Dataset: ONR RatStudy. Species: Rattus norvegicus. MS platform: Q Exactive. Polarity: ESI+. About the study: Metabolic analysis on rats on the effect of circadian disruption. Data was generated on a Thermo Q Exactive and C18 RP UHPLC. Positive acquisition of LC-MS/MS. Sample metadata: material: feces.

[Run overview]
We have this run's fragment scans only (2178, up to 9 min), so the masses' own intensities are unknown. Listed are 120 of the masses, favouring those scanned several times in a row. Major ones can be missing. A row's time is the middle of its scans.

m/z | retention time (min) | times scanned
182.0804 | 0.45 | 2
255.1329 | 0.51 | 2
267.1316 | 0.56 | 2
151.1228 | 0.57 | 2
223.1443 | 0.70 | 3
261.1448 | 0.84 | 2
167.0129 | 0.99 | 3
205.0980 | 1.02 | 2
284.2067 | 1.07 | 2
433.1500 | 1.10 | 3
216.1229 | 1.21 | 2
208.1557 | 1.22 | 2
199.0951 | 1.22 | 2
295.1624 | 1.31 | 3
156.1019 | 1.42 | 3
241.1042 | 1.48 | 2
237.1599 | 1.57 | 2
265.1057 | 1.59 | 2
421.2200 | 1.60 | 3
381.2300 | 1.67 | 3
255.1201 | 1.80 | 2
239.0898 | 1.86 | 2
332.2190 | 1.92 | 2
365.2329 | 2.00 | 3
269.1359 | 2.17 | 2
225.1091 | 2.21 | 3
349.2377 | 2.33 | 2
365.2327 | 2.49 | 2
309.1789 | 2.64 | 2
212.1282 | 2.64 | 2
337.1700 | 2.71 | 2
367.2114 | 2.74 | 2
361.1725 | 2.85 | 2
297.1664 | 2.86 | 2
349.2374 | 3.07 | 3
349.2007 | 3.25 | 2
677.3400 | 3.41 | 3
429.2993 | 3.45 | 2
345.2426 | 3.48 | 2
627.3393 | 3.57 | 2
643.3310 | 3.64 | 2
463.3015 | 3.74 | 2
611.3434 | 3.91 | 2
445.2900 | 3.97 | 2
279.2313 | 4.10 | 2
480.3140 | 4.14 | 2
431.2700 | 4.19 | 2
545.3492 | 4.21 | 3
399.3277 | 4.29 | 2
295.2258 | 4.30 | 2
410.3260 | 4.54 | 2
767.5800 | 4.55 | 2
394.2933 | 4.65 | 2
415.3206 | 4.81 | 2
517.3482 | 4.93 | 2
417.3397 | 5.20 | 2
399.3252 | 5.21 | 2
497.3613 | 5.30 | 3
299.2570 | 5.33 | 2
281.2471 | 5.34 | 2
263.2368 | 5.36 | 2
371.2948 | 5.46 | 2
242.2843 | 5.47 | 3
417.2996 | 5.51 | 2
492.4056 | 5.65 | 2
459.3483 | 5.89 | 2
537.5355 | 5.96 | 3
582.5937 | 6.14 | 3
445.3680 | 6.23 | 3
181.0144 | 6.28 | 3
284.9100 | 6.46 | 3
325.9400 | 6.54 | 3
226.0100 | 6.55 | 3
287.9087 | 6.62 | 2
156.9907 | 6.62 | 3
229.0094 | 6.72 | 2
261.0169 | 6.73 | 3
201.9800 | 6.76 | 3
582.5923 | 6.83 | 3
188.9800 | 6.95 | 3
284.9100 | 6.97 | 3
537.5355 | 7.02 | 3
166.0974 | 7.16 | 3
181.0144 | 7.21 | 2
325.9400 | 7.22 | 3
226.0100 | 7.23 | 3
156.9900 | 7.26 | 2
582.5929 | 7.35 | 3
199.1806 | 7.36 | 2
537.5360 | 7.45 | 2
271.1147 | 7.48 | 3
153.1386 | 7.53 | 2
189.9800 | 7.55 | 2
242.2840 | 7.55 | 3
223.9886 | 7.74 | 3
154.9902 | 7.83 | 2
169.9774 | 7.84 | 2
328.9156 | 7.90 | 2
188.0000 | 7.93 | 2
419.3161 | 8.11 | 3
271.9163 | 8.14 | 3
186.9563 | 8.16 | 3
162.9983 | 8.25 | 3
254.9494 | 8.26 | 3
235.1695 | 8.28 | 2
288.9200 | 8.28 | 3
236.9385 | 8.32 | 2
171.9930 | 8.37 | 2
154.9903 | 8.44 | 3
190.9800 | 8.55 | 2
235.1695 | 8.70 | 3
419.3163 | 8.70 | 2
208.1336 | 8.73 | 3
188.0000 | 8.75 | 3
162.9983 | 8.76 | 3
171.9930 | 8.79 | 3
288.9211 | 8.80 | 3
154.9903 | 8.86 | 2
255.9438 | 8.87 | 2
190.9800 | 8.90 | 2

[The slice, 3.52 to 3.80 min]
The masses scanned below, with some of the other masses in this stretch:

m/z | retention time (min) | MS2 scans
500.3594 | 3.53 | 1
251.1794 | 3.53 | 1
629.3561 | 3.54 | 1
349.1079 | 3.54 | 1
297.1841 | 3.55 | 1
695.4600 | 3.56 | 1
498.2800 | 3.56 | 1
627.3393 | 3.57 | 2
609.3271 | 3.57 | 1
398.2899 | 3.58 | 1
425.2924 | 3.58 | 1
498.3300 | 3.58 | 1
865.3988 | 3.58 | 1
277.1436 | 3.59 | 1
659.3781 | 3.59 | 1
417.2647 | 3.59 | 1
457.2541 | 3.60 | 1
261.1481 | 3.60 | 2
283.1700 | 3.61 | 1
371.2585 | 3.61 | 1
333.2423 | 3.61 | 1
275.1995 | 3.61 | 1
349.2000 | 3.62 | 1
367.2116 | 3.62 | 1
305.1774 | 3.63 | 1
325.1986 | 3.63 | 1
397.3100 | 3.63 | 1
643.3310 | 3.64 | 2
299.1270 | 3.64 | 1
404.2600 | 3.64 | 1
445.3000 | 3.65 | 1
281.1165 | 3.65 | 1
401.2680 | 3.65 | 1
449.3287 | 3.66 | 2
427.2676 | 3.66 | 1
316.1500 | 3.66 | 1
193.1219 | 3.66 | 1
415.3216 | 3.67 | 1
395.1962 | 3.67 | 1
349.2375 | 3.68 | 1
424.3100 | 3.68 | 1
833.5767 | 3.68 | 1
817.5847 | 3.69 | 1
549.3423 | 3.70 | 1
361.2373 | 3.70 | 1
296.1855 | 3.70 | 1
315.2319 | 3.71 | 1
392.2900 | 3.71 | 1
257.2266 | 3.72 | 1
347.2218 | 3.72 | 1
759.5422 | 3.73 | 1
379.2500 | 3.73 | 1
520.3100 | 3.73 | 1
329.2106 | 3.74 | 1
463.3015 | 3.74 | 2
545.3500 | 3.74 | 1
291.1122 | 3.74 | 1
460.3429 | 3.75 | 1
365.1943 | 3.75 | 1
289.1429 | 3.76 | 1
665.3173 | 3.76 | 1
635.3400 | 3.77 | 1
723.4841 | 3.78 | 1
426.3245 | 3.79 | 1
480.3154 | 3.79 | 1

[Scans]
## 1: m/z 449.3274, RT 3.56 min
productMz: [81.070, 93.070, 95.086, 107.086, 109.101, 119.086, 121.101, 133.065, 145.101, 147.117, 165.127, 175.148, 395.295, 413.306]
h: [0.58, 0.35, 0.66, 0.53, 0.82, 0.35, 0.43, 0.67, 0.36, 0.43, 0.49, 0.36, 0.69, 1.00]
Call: Ion formula C27H45O5+; adduct and structure open.
Fragment ions:
- m/z 413.306 C27H41O3+ (2 H2O lost)
- m/z 395.295 C27H39O2+ (3 H2O lost)
- m/z 175.148 C13H19+
- m/z 165.127 C11H17O+
- m/z 147.117 C11H15+
- m/z 145.101 C11H13+
- m/z 133.065 C9H9O+
- m/z 119.086 C9H11+
- m/z 109.101 C8H13+
- m/z 107.086 C8H11+
- m/z 95.086 C7H11+
- m/z 93.070 C7H9+
- m/z 81.070 C6H9+

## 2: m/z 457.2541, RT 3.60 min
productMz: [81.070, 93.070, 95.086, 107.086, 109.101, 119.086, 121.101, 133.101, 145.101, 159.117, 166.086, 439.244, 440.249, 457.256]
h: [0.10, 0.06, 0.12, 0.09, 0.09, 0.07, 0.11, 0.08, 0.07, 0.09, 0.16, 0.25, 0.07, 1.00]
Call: Likely formula C25H38O6 ([M+Na]+, ion C25H38NaO6+). This scan alone may not settle the call.
Fragment ions:
- m/z 457.256 C25H38NaO6+ precursor
- m/z 439.244 C25H36NaO5+ (H2O lost)
- m/z 159.117 C12H15+
- m/z 145.101 C11H13+
- m/z 133.101 C10H13+
- m/z 119.086 C9H11+
- m/z 109.101 C8H13+
- m/z 107.086 C8H11+
- m/z 95.086 C7H11+
- m/z 93.070 C7H9+
- m/z 81.070 C6H9+

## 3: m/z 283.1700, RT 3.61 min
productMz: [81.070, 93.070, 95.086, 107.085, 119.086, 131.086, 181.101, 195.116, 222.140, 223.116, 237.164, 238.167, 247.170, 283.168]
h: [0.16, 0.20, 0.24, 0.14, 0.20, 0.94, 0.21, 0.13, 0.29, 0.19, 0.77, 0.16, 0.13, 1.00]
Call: Ion formula C19H23O2+; adduct and structure open.
Fragment ions:
- m/z 283.168 C19H23O2+ precursor
- m/z 237.164 C18H21+ (CH2O2 lost)
- m/z 222.140 C17H18+•
- m/z 195.116 C15H15+ (C4H8O2 lost)
- m/z 181.101 C14H13+ (C5H10O2 lost)
- m/z 131.086 C10H11+ (C9H12O2 lost)
- m/z 119.086 C9H11+ (C10H12O2 lost)
- m/z 107.085 C8H11+ (C11H12O2 lost)
- m/z 95.086 C7H11+ (C12H12O2 lost)
- m/z 93.070 C7H9+ (C12H14O2 lost)
- m/z 81.070 C6H9+

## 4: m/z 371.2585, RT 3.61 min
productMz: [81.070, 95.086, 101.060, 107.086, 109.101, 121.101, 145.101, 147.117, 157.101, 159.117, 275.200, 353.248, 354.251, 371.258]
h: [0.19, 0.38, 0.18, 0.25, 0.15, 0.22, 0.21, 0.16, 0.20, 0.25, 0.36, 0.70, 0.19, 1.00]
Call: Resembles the [M+H-2H2O]+ spectrum of 3a,4b,7a-trihydroxy-5b-cholanoic acid (CC(CCC(=O)O)C1CCC2C3C(O)CC4C(O)C(O)CCC4(C)C3CCC12C, m/z 373.2737); the precursor differs by -H2. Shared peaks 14, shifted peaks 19. That gives C24H35O3+. The link is tentative.
Fragment ions:
- m/z 371.258 C24H35O3+ precursor
- m/z 353.248 C24H33O2+ (H2O lost)
- m/z 159.117 C12H15+
- m/z 157.101 C12H13+
- m/z 147.117 C11H15+
- m/z 145.101 C11H13+
- m/z 109.101 C8H13+
- m/z 107.086 C8H11+
- m/z 95.086 C7H11+

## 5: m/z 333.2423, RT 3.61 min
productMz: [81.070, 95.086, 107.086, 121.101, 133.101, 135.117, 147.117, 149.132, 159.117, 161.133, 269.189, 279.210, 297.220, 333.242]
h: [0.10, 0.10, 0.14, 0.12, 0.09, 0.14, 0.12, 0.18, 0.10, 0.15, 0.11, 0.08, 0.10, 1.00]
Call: Likely formula C21H32O3 ([M+H]+, ion C21H33O3+). Likely class: Steroids and steroid derivatives.
Fragment ions:
- m/z 333.242 C21H33O3+ precursor
- m/z 297.220 C21H29O+ (2 H2O lost)
- m/z 279.210 C21H27+ (3 H2O lost)
- m/z 269.189 C19H25O+
- m/z 161.133 C12H17+ (C9H16O3 lost)
- m/z 159.117 C12H15+ (C9H18O3 lost)
- m/z 149.132 C11H17+ (C10H16O3 lost)
- m/z 147.117 C11H15+ (C10H18O3 lost)
- m/z 135.117 C10H15+ (C11H18O3 lost)
- m/z 133.101 C10H13+
- m/z 107.086 C8H11+
- m/z 95.086 C7H11+
- m/z 81.070 C6H9+
Structure candidates for C21H32O3 [M+H]+, most likely first:
- CC12CCC(O)CC1CCC1C2CCC2(C)C(=CC=O)CCC12O: 0.09
- CC12CCC3C(CCC4CC(O)CCC43C)C1CC=C2C(=O)CO (in silico): 0.07
- CC(=O)C1=CC(O)C2C3CCC4CC(O)CCC4(C)C3CCC12C: 0.06
- Alfaxalone, CC(=O)C1CCC2C3CCC4CC(O)CCC4(C)C3C(=O)CC12C: 0.06
- CC(=O)C12OC1CC1C3CCC4CC(O)CCC4(C)C3CCC12C: 0.03
- not listed: 0.69

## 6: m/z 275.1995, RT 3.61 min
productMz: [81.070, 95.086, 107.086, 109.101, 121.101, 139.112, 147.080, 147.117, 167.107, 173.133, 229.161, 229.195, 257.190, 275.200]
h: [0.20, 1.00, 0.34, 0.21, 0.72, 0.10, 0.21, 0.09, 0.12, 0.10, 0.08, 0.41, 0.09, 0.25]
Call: Ion formula C18H27O2+; adduct and structure open.
Fragment ions:
- m/z 275.200 C18H27O2+ precursor
- m/z 257.190 C18H25O+ (H2O lost)
- m/z 229.195 C17H25+ (CH2O2 lost)
- m/z 173.133 C13H17+ (C5H10O2 lost)
- m/z 167.107 C10H15O2+ (C8H12 lost)
- m/z 147.117 C11H15+ (C7H12O2 lost)
- m/z 147.080 C10H11O+ (C8H16O lost)
- m/z 139.112 C9H15O+ (C9H12O lost)
- m/z 109.101 C8H13+ (C10H14O2 lost)
- m/z 107.086 C8H11+ (C10H16O2 lost)
- m/z 95.086 C7H11+ (C11H16O2 lost)
- m/z 81.070 C6H9+ (C12H18O2 lost)

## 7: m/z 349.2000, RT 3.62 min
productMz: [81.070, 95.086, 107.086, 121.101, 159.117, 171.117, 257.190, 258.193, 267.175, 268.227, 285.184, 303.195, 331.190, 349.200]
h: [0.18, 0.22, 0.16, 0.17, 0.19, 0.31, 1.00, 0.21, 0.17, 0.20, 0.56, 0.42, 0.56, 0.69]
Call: Ion formula C20H29O5+; adduct and structure open.
Fragment ions:
- m/z 349.200 C20H29O5+ precursor
- m/z 331.190 C20H27O4+ (H2O lost)
- m/z 303.195 C19H27O3+ (CH2O2 lost)
- m/z 285.184 C19H25O2+ (CH2O2 + H2O lost)
- m/z 267.175 C19H23O+
- m/z 257.190 C18H25O+ (C2H4O4 lost)
- m/z 171.117 C13H15+ (C7H14O5 lost)
- m/z 159.117 C12H15+ (C8H14O5 lost)
- m/z 107.086 C8H11+
- m/z 95.086 C7H11+
- m/z 81.070 C6H9+

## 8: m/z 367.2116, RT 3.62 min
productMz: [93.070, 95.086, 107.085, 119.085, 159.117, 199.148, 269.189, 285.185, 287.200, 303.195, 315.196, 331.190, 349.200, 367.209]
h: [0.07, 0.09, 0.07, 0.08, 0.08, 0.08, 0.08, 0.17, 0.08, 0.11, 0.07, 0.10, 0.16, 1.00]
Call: Ion formula C20H31O6+; adduct and structure open.
Fragment ions:
- m/z 367.209 C20H31O6+ precursor
- m/z 349.200 C20H29O5+ (H2O lost)
- m/z 331.190 C20H27O4+ (2 H2O lost)
- m/z 303.195 C19H27O3+ (CH2O2 + H2O lost)
- m/z 287.200 C19H27O2+ (CH4O4 lost)
- m/z 285.185 C19H25O2+
- m/z 269.189 C19H25O+
- m/z 199.148 C15H19+ (C5H12O6 lost)
- m/z 159.117 C12H15+
- m/z 119.085 C9H11+
- m/z 107.085 C8H11+
- m/z 95.086 C7H11+
- m/z 93.070 C7H9+

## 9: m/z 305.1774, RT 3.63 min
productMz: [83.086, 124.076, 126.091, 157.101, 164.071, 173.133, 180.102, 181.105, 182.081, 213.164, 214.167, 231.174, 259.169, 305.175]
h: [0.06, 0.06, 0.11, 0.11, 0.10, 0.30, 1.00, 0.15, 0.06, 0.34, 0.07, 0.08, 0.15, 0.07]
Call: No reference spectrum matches. No confident formula. Low-mass fragments fit 173.133 C13H17+, 157.101 C12H13+, 83.086 C6H11+.

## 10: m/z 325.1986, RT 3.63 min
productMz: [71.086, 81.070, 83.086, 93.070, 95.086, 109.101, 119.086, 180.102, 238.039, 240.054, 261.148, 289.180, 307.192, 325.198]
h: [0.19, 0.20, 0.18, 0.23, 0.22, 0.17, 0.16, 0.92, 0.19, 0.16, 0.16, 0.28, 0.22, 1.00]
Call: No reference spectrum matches. No confident formula. Low-mass fragments fit 119.086 C9H11+, 109.101 C8H13+, 95.086 C7H11+, 93.070 C7H9+, 83.086 C6H11+, 81.070 C6H9+, 71.086 C5H11+.

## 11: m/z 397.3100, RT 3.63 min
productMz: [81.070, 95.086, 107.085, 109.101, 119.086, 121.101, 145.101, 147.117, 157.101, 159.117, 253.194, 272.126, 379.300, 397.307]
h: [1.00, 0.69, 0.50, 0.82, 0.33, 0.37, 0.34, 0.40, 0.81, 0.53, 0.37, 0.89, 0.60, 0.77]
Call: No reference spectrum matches. No confident formula. Precursor loses H2O to 379.300. Low-mass fragments fit 159.117 C12H15+, 157.101 C12H13+, 147.117 C11H15+, 145.101 C11H13+, 119.086 C9H11+, 109.101 C8H13+, 107.085 C8H11+, 95.086 C7H11+, 81.070 C6H9+.

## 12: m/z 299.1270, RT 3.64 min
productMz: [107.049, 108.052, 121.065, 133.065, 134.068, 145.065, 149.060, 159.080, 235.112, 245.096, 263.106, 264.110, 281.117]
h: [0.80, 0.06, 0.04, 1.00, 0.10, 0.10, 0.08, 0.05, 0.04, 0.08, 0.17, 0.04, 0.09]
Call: Level 2: Enterolactone | C18H18O4 | [M+H]+ | O=C1OCC(Cc2cccc(O)c2)C1Cc1cccc(O)c1 A positional isomer or stereoisomer could give the same spectrum.
Fragment ions:
- m/z 281.117 C18H17O3+ (H2O lost)
- m/z 263.106 C18H15O2+ (2 H2O lost)
- m/z 245.096 C18H13O+ (3 H2O lost)
- m/z 235.112 C17H15O+ (CH2O2 + H2O lost)
- m/z 159.080 C11H11O+ (C7H8O3 lost)
- m/z 149.060 C9H9O2+ (C9H10O2 lost)
- m/z 145.065 C10H9O+ (C8H10O3 lost)
- m/z 133.065 C9H9O+ (C9H10O3 lost)
- m/z 121.065 C8H9O+ (C10H10O3 lost)
- m/z 107.049 C7H7O+ (piece *Cc1cccc(O)c1)

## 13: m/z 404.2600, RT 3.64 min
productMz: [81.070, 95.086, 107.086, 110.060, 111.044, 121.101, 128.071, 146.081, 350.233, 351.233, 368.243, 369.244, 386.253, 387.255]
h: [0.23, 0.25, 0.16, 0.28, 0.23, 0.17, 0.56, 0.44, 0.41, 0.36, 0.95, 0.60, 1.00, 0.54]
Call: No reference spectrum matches. No confident formula. Low-mass fragments fit 146.081 C6H12NO3+, 107.086 C8H11+, 95.086 C7H11+, 81.070 C6H9+.

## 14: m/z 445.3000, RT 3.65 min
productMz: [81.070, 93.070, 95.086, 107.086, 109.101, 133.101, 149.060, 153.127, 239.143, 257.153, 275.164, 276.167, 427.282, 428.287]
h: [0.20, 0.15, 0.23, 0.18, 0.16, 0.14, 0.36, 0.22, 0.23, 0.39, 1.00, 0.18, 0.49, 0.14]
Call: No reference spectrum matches. No confident formula. Low-mass fragments fit 133.101 C10H13+, 109.101 C8H13+, 107.086 C8H11+, 95.086 C7H11+, 93.070 C7H9+, 81.070 C6H9+.

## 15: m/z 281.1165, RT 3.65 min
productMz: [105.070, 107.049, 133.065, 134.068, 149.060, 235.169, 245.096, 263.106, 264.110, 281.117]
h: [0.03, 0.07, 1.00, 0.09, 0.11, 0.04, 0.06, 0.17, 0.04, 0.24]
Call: Elutes with scan 12, and the two masses fit one molecule, C18H18O4, as [M+H]+ there and [M+H-H2O]+ here. The ion is then C18H17O3+.
Fragment ions:
- m/z 281.117 C18H17O3+ precursor
- m/z 263.106 C18H15O2+ (H2O lost)
- m/z 245.096 C18H13O+ (2 H2O lost)
- m/z 149.060 C9H9O2+ (C9H8O lost)
- m/z 133.065 C9H9O+ (C9H8O2 lost)
- m/z 107.049 C7H7O+ (C11H10O2 lost)

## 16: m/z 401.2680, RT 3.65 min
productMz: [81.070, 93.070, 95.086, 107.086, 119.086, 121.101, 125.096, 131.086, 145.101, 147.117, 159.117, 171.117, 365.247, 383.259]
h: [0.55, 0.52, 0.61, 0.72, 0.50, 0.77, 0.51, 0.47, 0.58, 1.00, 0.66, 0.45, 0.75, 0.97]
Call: Likely formula C25H36O4 ([M+H]+, ion C25H37O4+).
Fragment ions:
- m/z 383.259 C25H35O3+ (H2O lost)
- m/z 365.247 C25H33O2+ (2 H2O lost)
- m/z 171.117 C13H15+
- m/z 159.117 C12H15+
- m/z 147.117 C11H15+
- m/z 145.101 C11H13+
- m/z 131.086 C10H11+
- m/z 125.096 C8H13O+
- m/z 119.086 C9H11+
- m/z 107.086 C8H11+
- m/z 95.086 C7H11+
- m/z 93.070 C7H9+
- m/z 81.070 C6H9+

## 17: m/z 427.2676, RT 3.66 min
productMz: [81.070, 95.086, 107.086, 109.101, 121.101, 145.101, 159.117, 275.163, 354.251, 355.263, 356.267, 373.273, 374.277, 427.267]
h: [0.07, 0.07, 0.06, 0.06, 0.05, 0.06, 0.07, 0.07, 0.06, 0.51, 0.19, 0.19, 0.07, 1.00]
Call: Ion formula C21H40NaO7+; adduct and structure open. Another ion of the same compound would help confirm this.

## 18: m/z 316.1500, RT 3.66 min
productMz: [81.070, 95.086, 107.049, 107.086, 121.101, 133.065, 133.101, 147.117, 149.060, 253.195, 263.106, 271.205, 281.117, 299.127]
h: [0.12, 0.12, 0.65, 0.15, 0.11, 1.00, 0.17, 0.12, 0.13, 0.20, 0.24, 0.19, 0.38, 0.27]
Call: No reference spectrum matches. No confident formula. Low-mass fragments fit 147.117 C11H15+, 133.101 C10H13+, 107.086 C8H11+, 95.086 C7H11+, 81.070 C6H9+.

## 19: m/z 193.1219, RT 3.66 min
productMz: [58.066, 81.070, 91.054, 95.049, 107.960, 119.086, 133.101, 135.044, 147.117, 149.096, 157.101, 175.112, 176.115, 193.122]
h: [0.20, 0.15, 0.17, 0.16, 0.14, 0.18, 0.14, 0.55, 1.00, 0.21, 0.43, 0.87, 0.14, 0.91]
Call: Ion formula C12H17O2+; adduct and structure open.
Fragment ions:
- m/z 193.122 C12H17O2+ precursor
- m/z 175.112 C12H15O+ (H2O lost)
- m/z 157.101 C12H13+ (2 H2O lost)
- m/z 149.096 C10H13O+ (C2H4O lost)
- m/z 147.117 C11H15+ (CH2O2 lost)
- m/z 135.044 C8H7O2+ (C4H10 lost)
- m/z 133.101 C10H13+ (C2H4O2 lost)
- m/z 119.086 C9H11+ (C3H6O2 lost)
- m/z 95.049 C6H7O+ (C6H10O lost)
- m/z 91.054 C7H7+ (C5H10O2 lost)
- m/z 81.070 C6H9+ (C6H8O2 lost)

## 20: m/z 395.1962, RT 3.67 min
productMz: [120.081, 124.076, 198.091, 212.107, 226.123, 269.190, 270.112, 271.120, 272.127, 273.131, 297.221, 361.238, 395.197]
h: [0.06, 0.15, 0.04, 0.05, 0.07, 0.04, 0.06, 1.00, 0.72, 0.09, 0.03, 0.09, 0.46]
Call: Tentative composition C23H27N2O4+. This scan alone may not settle the call.
Fragment ions:
- m/z 395.197 C23H27N2O4+ precursor
- m/z 272.127 C16H18NO3+ (C7H9NO lost)
- m/z 271.120 C16H17NO3+•
- m/z 270.112 C16H16NO3+ (C7H11NO lost)
- m/z 226.123 C15H16NO+ (C8H11NO3 lost)
- m/z 212.107 C14H14NO+ (C9H13NO3 lost)
- m/z 124.076 C7H10NO+
- m/z 120.081 C8H10N+

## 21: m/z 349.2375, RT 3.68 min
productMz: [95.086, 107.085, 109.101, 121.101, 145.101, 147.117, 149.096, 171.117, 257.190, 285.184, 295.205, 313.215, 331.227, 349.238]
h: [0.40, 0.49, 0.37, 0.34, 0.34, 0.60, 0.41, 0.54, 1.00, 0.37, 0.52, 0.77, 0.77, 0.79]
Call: Likely formula C21H32O4 ([M+H]+, ion C21H33O4+). Likely class: Steroids and steroid derivatives.
Fragment ions:
- m/z 349.238 C21H33O4+ precursor
- m/z 331.227 C21H31O3+ (H2O lost)
- m/z 313.215 C21H29O2+ (2 H2O lost)
- m/z 295.205 C21H27O+ (3 H2O lost)
- m/z 285.184 C19H25O2+
- m/z 257.190 C18H25O+ (C3H8O3 lost)
- m/z 171.117 C13H15+ (C8H18O4 lost)
- m/z 149.096 C10H13O+
- m/z 147.117 C11H15+
- m/z 145.101 C11H13+
- m/z 109.101 C8H13+
- m/z 107.085 C8H11+
- m/z 95.086 C7H11+
Structure candidates for C21H32O4 [M+H]+, most likely first:
- CC(=O)C1(O)CCC2C3CCC4CC(O)CCC4(C)C3C(=O)CC21C: 0.18
- Alfadolone, CC12CC(=O)C3C(CCC4CC(O)CCC43C)C1CCC2C(=O)CO: 0.15
- CC(=O)C1CCC2(O)C1(C)CCC1C34CCC(O)CC3CCC12OC4: 0.08
- CC(=O)C1CCC2C3CC(=O)C4CC(O)C(O)CC4(C)C3CCC12C: 0.07
- CC(=O)C1(O)CCC2C3CC(=O)C4CC(O)CCC4(C)C3CCC21C: 0.05
- not listed: 0.47

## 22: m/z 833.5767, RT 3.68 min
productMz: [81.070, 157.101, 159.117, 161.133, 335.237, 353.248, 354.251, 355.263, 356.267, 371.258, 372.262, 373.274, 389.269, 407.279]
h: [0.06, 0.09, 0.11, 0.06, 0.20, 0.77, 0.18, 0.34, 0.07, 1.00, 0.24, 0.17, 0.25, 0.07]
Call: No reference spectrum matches. No confident formula. Low-mass fragments fit 161.133 C12H17+, 159.117 C12H15+, 157.101 C12H13+, 81.070 C6H9+.

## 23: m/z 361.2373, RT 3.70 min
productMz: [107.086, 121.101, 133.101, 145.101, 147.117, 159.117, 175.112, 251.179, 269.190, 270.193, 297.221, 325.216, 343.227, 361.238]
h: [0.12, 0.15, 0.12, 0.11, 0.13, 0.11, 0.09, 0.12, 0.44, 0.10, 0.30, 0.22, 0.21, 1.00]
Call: Ion formula C22H33O4+; adduct and structure open. Likely class: Steroids and steroid derivatives.
Fragment ions:
- m/z 361.238 C22H33O4+ precursor
- m/z 343.227 C22H31O3+ (H2O lost)
- m/z 325.216 C22H29O2+ (2 H2O lost)
- m/z 297.221 C21H29O+ (CH2O2 + H2O lost)
- m/z 269.190 C19H25O+ (C3H8O3 lost)
- m/z 251.179 C19H23+
- m/z 175.112 C12H15O+ (C10H18O3 lost)
- m/z 159.117 C12H15+
- m/z 147.117 C11H15+
- m/z 145.101 C11H13+
- m/z 133.101 C10H13+
- m/z 107.086 C8H11+

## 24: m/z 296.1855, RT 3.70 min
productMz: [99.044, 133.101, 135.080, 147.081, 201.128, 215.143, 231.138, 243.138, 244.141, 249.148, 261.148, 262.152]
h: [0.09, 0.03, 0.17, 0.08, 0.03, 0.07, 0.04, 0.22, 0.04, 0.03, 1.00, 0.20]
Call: Tentative composition C16H26NO4+.
Fragment ions:
- m/z 261.148 C16H21O3+ (H2O + NH3 lost)
- m/z 243.138 C16H19O2+ (2 H2O + NH3 lost)
- m/z 215.143 C15H19O+
- m/z 147.081 C10H11O+ (C6H15NO3 lost)
- m/z 135.080 C9H11O+ (C7H15NO3 lost)
- m/z 99.044 C5H7O2+ (C11H19NO2 lost)

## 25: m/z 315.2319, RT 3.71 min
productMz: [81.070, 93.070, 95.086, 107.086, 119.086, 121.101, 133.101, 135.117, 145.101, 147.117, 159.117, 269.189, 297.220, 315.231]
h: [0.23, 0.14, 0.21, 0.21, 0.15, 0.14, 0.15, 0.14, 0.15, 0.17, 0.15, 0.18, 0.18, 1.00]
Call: Ion formula C21H31O2+; adduct and structure open.
Fragment ions:
- m/z 315.231 C21H31O2+ precursor
- m/z 297.220 C21H29O+ (H2O lost)
- m/z 269.189 C19H25O+ (C2H6O lost)
- m/z 159.117 C12H15+ (C9H16O2 lost)
- m/z 147.117 C11H15+ (C10H16O2 lost)
- m/z 145.101 C11H13+ (C10H18O2 lost)
- m/z 135.117 C10H15+ (C11H16O2 lost)
- m/z 133.101 C10H13+ (C11H18O2 lost)
- m/z 119.086 C9H11+ (C12H20O2 lost)
- m/z 107.086 C8H11+
- m/z 95.086 C7H11+
- m/z 93.070 C7H9+
- m/z 81.070 C6H9+

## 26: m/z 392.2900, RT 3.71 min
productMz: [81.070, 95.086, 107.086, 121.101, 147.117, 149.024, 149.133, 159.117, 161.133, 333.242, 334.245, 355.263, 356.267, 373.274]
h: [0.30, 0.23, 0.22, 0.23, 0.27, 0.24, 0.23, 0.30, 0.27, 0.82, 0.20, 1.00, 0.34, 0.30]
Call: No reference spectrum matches. No confident formula. Low-mass fragments fit 161.133 C12H17+, 159.117 C12H15+, 149.133 C11H17+, 147.117 C11H15+, 107.086 C8H11+, 95.086 C7H11+, 81.070 C6H9+.

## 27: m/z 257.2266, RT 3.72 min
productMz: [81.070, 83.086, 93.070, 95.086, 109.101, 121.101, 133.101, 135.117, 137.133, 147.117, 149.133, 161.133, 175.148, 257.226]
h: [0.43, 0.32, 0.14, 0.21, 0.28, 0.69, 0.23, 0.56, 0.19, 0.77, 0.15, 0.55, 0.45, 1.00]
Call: Ion formula C19H29+; adduct and structure open. Likely class: Steroids and steroid derivatives.
Fragment ions:
- m/z 257.226 C19H29+ precursor
- m/z 175.148 C13H19+ (C6H10 lost)
- m/z 161.133 C12H17+ (C7H12 lost)
- m/z 149.133 C11H17+ (C8H12 lost)
- m/z 147.117 C11H15+ (C8H14 lost)
- m/z 137.133 C10H17+ (C9H12 lost)
- m/z 135.117 C10H15+ (C9H14 lost)
- m/z 133.101 C10H13+ (C9H16 lost)
- m/z 109.101 C8H13+ (C11H16 lost)
- m/z 95.086 C7H11+ (C12H18 lost)
- m/z 93.070 C7H9+ (C12H20 lost)
- m/z 83.086 C6H11+ (C13H18 lost)
- m/z 81.070 C6H9+ (C13H20 lost)
Structure candidates, most likely first:
- Androstane-3,17-diol, CC12CCC3C(CCC4CC(O)CCC43C)C1CCC2O as [M+H-2H2O]+: 0.15
- CC12CCCC1C1CC=C3CC(O)CCC3(C)C1CC2 as [M+H-H2O]+: 0.09
- CC12CCCC=C1CCC1C2CCC2(C)C(O)CCC12 as [M+H-H2O]+: 0.09
- not listed: 0.67

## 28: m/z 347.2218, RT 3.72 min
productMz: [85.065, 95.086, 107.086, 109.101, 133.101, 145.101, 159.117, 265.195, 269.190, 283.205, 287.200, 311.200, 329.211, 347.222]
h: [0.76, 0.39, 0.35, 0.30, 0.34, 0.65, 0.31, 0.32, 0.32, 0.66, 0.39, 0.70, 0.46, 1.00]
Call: Likely formula C21H30O4 ([M+H]+, ion C21H31O4+).
Fragment ions:
- m/z 347.222 C21H31O4+ precursor
- m/z 329.211 C21H29O3+ (H2O lost)
- m/z 311.200 C21H27O2+ (2 H2O lost)
- m/z 287.200 C19H27O2+ (C2H4O2 lost)
- m/z 283.205 C20H27O+ (CH2O2 + H2O lost)
- m/z 269.190 C19H25O+ (C2H6O3 lost)
- m/z 265.195 C20H25+
- m/z 159.117 C12H15+ (C9H16O4 lost)
- m/z 145.101 C11H13+
- m/z 133.101 C10H13+
- m/z 109.101 C8H13+
- m/z 107.086 C8H11+
- m/z 95.086 C7H11+
- m/z 85.065 C5H9O+

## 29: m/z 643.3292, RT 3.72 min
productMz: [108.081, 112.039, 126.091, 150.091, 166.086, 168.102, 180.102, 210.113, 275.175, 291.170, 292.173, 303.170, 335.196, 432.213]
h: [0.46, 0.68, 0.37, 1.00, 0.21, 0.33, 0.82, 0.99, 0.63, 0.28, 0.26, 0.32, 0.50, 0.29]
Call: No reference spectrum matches. No confident formula. Low-mass fragments fit 112.039 C5H6NO2+, 108.081 C7H10N+.

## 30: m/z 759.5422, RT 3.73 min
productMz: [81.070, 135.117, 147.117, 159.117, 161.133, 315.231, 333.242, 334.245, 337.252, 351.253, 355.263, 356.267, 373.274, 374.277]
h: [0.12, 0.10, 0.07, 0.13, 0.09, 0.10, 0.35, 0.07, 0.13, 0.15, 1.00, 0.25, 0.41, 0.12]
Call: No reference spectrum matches. No confident formula. Low-mass fragments fit 161.133 C12H17+, 159.117 C12H15+, 147.117 C11H15+, 135.117 C10H15+, 81.070 C6H9+.

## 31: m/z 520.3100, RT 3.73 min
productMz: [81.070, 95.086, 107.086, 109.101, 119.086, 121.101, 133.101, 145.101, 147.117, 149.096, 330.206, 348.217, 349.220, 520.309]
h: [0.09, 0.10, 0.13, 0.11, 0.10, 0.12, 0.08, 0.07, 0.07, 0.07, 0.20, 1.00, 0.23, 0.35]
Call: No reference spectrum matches. Ranked ion formulas (unconfirmed): C29H46NO5S+ 0.26. Low-mass fragments fit 147.117 C11H15+, 145.101 C11H13+, 133.101 C10H13+, 119.086 C9H11+, 109.101 C8H13+, 107.086 C8H11+, 95.086 C7H11+, 81.070 C6H9+.

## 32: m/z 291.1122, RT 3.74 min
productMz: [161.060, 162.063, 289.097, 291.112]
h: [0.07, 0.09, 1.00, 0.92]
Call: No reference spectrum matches. Ranked ion formulas (unconfirmed): C10H19N4O4S+ 0.09.

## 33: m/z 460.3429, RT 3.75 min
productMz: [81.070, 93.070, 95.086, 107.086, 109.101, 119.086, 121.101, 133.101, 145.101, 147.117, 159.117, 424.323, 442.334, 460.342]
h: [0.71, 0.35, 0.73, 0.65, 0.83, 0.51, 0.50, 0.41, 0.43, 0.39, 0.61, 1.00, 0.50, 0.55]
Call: Tentative composition C28H46NO4+.
Fragment ions:
- m/z 460.342 C28H46NO4+ precursor
- m/z 442.334 C28H44NO3+ (H2O lost)
- m/z 424.323 C28H42NO2+ (2 H2O lost)
- m/z 159.117 C12H15+
- m/z 147.117 C11H15+
- m/z 145.101 C11H13+
- m/z 133.101 C10H13+
- m/z 119.086 C9H11+
- m/z 109.101 C8H13+
- m/z 107.086 C8H11+
- m/z 95.086 C7H11+
- m/z 93.070 C7H9+
- m/z 81.070 C6H9+

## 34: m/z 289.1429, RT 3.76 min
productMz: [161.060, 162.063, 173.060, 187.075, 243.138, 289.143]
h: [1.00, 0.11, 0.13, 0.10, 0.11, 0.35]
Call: [M+H]+ of C17H20O4; best candidate, uncertain: CC1(C(=O)O)CCCC2(C)c3ccc(O)cc3C(=O)CC12. Likely class: Prenol lipids.
Fragment ions:
- m/z 289.143 C17H21O4+ precursor
- m/z 243.138 C16H19O2+ (CH2O2 lost)
- m/z 187.075 C12H11O2+ (C5H10O2 lost)
- m/z 173.060 C11H9O2+ (C6H12O2 lost)
- m/z 161.060 C10H9O2+ (C7H12O2 lost)
Structure candidates for C17H20O4 [M+H]+, most likely first:
- CC1(C(=O)O)CCCC2(C)c3ccc(O)cc3C(=O)CC12: 0.66
- CC1(C(=O)O)CCCC2(C)c3cc(O)ccc3C(=O)CC12 (in silico): 0.03
- not listed: 0.31

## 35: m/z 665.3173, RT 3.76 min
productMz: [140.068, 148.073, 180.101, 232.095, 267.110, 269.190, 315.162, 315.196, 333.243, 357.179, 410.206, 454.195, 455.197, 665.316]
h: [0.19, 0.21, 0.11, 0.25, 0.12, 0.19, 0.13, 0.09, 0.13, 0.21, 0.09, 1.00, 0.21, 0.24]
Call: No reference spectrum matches. No confident formula.

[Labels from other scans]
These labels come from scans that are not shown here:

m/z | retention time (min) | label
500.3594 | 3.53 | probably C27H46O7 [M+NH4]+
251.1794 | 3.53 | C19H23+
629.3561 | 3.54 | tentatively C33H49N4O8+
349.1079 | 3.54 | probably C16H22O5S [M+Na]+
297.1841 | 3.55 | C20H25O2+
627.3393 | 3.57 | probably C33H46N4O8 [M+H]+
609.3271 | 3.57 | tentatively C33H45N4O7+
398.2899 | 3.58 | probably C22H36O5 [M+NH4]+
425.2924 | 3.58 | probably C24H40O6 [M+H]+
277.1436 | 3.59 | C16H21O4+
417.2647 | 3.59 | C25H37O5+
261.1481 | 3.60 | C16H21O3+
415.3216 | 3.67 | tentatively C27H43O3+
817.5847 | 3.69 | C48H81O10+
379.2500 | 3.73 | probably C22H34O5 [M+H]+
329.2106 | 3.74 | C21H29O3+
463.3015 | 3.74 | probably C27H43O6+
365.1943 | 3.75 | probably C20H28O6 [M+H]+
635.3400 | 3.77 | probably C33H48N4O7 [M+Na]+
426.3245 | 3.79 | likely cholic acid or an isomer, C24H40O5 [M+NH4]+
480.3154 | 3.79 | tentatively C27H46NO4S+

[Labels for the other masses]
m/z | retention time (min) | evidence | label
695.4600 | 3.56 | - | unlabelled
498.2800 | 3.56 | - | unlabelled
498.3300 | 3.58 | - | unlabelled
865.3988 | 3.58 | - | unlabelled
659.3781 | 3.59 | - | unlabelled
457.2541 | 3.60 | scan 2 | probably C25H38O6 [M+Na]+
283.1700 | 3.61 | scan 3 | C19H23O2+
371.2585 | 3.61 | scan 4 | C24H35O3+
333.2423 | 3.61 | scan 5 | probably C21H32O3 [M+H]+
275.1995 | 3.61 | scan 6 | C18H27O2+
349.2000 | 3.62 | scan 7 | C20H29O5+
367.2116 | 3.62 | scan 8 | C20H31O6+
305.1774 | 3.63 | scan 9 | unlabelled
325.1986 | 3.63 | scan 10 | unlabelled
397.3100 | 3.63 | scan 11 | unlabelled
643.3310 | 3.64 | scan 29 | unlabelled
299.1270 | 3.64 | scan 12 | putatively Enterolactone, C18H18O4 [M+H]+
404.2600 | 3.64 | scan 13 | unlabelled
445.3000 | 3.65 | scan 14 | unlabelled
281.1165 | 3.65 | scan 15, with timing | probably [M+H-H2O]+ of the molecule that gives 299.1270 (putatively Enterolactone)
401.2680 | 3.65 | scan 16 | probably C25H36O4 [M+H]+
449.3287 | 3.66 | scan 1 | C27H45O5+
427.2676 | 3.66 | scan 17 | probably C21H40NaO7+
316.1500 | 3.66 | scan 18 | unlabelled
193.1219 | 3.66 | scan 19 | C12H17O2+
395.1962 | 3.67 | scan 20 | tentatively C23H27N2O4+
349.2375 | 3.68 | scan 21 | probably C21H32O4 [M+H]+
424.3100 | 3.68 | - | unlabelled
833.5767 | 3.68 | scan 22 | unlabelled
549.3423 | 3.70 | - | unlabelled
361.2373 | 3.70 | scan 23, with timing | probably [M+H-H2O]+ of the molecule that gives 379.2500 (C22H34O5)
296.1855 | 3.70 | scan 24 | tentatively C16H26NO4+
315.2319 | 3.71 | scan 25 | C21H31O2+
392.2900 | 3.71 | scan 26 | unlabelled
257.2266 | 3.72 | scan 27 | C19H29+
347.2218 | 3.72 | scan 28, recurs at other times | probably C21H30O4 [M+H]+ (perhaps background, or a peak's tail)
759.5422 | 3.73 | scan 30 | unlabelled
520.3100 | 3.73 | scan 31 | unlabelled
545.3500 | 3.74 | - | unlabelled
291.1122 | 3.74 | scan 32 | unlabelled
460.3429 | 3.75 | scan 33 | tentatively C28H46NO4+
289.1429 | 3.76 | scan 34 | tentatively CC1(C(=O)O)CCCC2(C)c3ccc(O)cc3C(=O)CC12, C17H20O4 [M+H]+
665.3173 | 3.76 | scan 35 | unlabelled
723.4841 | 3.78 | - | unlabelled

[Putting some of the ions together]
- At 3.64 min, 2 masses probably come from one molecule, putatively Enterolactone (C18H18O4): 299.1270 [M+H]+ and 281.1165 [M+H-H2O]+.
- At 3.73 min, 2 masses probably come from one molecule, C22H34O5: 379.2500 [M+H]+ and 361.2373 [M+H-H2O]+.